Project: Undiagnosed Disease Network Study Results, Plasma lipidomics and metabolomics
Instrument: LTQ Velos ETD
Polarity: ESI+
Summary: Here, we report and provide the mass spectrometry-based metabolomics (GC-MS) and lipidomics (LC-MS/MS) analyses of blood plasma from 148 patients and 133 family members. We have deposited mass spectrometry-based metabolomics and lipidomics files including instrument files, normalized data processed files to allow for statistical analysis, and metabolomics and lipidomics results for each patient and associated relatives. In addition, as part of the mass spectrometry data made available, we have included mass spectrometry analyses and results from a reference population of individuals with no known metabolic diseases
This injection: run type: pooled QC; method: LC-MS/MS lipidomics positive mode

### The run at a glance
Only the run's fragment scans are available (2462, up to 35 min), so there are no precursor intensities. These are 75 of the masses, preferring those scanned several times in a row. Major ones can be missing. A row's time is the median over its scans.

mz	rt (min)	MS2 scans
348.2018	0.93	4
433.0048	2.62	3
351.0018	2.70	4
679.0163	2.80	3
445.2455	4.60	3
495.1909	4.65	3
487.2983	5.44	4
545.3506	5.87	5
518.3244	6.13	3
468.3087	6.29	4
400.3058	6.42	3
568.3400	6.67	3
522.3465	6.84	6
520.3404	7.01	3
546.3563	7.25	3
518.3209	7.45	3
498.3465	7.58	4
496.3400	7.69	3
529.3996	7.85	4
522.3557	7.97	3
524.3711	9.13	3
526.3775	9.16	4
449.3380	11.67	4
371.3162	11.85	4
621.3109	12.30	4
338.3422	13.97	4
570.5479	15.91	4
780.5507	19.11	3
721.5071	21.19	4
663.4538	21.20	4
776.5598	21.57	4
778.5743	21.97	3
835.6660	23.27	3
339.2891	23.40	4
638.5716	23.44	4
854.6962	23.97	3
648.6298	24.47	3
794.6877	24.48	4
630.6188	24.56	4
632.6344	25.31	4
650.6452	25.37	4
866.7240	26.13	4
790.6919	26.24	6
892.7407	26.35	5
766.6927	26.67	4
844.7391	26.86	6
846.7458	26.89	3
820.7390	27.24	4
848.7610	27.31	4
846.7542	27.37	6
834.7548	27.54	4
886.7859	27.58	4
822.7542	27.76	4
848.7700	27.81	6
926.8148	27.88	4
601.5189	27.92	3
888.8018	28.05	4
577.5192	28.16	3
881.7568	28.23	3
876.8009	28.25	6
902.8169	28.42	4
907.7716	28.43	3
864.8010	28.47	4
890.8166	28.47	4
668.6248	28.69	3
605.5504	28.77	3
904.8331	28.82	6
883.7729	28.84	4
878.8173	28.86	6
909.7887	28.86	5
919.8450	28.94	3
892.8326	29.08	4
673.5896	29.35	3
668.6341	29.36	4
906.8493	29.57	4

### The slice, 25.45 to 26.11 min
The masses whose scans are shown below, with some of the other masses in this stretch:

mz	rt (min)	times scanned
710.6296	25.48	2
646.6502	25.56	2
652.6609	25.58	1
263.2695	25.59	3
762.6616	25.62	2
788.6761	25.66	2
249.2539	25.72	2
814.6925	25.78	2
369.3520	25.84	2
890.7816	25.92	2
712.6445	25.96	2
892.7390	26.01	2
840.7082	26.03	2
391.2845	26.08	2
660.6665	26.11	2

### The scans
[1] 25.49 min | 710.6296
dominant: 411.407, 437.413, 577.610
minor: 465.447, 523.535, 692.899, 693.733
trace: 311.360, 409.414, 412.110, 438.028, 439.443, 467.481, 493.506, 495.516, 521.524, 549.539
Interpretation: Ion formula C43H84NO6+; adduct and structure open. This scan alone may not settle the call.

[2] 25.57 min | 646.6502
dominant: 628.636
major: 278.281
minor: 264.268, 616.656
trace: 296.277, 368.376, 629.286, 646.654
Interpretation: Ion formula C43H84NO2+; adduct and structure open. This scan alone may not settle the call.

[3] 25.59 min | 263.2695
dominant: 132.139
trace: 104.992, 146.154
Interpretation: Tentative composition C14H35N2O2+. Estimated probability 0.74.
Peak formulas, by exact mass:
  132.139 C7H18NO+ (C7H17NO lost)

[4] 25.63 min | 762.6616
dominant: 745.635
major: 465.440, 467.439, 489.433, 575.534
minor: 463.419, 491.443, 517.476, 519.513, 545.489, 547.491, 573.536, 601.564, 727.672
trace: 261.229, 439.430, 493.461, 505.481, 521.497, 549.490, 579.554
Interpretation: Ion formula C47H88NO6+; adduct and structure open. This scan alone may not settle the call.

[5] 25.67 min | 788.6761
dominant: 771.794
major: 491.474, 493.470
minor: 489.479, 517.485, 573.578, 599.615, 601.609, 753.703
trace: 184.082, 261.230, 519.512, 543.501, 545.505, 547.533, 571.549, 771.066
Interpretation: Ion formula C49H90NO6+; adduct and structure open. This scan alone may not settle the call.

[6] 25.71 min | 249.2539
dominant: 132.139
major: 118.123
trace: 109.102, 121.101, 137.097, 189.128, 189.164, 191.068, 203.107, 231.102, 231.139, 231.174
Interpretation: Fragments with one fitting formula: 132.139 C7H18NO+, 118.123 C6H16NO+. No confident formula. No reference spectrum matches.

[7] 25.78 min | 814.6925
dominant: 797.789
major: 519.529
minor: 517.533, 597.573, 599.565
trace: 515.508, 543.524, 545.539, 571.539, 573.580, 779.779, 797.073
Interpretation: Ion formula C51H92NO6+; adduct and structure open. This scan alone may not settle the call. Much of the strong signal is not assigned to this ion.

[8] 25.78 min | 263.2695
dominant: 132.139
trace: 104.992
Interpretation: Tentative composition C14H35N2O2+. Estimated probability 0.74.
Peak formulas, by exact mass:
  132.139 C7H18NO+ (C7H17NO lost)

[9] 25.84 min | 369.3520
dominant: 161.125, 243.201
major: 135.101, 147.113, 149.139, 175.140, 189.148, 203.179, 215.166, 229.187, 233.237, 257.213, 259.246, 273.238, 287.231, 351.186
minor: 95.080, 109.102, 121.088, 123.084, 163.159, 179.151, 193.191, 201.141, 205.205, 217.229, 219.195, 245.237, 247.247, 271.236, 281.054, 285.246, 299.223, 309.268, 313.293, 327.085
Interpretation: Tentative composition C27H45+. This scan alone may not settle the call.

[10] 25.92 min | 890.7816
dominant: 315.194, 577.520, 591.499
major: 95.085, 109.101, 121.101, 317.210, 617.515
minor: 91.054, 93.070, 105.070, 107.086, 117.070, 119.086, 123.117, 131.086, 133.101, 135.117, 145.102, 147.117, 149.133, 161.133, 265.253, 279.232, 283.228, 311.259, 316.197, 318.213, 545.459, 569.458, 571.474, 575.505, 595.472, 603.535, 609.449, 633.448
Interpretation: Ion formula C55H104NO7+; adduct and structure open. Estimated probability 0.92. Class: Glycerolipids.
Peak formulas, by exact mass:
  617.515 C39H69O5+
  603.535 C39H71O4+
  591.499 C37H67O5+
  577.520 C37H69O4+
  575.505 C37H67O4+
  545.459 C35H61O4+
  311.259 C19H35O3+
  283.228 C17H31O3+
  279.232 C18H31O2+
  265.253 C18H33O+
  161.133 C12H17+
  149.133 C11H17+
  147.117 C11H15+
  145.102 C11H13+
  135.117 C10H15+
  133.101 C10H13+
  131.086 C10H11+
  123.117 C9H15+
  121.101 C9H13+
  119.086 C9H11+
  117.070 C9H9+
  109.101 C8H13+
  107.086 C8H11+
  105.070 C8H9+
  95.085 C7H11+
  93.070 C7H9+
  91.054 C7H7+

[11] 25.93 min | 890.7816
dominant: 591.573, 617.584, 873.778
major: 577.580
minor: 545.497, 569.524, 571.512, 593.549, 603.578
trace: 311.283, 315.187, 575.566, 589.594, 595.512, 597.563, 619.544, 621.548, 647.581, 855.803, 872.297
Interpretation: Tentative composition C55H104NO7+. Estimated probability 0.90. Class: Glycerolipids. This scan alone may not settle the call.
Peak formulas, by exact mass:
  873.778 C55H103NO6+•
  593.549 C38H73O4+
  591.573 C39H75O3+
  589.594 C40H77O2+

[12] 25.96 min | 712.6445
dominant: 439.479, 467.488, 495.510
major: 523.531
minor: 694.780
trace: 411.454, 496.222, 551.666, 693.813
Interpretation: Ion formula C43H86NO6+; adduct and structure open. This scan alone may not settle the call.

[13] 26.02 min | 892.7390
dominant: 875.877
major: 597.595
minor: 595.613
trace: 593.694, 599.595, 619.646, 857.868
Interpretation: Ion formula C57H98NO6+; adduct and structure open. This scan alone may not settle the call. Much of the strong signal is not assigned to this ion.

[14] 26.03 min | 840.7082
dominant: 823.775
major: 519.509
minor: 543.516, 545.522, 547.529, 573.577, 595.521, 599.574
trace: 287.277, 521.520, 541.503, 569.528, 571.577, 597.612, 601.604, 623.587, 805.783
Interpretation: Tentative composition C53H94NO6+.

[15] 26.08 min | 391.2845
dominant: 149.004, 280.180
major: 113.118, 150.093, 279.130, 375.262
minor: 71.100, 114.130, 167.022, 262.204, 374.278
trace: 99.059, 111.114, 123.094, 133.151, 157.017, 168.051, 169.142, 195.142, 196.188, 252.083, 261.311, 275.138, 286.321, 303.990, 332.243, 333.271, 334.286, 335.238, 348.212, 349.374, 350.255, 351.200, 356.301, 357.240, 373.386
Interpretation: Ion formula C24H39O4+; adduct and structure open. This scan alone may not settle the call. Much of the strong signal is not assigned to this ion.

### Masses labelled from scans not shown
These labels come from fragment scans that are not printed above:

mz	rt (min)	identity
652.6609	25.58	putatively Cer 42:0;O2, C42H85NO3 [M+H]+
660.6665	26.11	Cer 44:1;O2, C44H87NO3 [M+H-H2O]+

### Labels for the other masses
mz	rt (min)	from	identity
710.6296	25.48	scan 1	probably C43H84NO6+
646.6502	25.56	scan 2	probably C43H84NO2+
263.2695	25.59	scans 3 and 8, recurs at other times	tentatively C14H35N2O2+ (perhaps background, or a peak's tail)
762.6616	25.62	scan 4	probably C47H88NO6+
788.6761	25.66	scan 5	probably C49H90NO6+
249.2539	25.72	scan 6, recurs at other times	unlabelled (perhaps background, or a peak's tail)
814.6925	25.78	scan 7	probably C51H92NO6+ (the spectrum may be mixed)
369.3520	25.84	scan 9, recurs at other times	tentatively C27H45+ (perhaps background, or a peak's tail)
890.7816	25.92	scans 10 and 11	C55H104NO7+
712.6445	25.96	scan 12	probably C43H86NO6+
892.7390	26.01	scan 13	probably C57H98NO6+ (the spectrum may be mixed)
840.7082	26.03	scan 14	tentatively C53H94NO6+
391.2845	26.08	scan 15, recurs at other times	probably C24H39O4+ (the spectrum may be mixed) (perhaps background, or a peak's tail)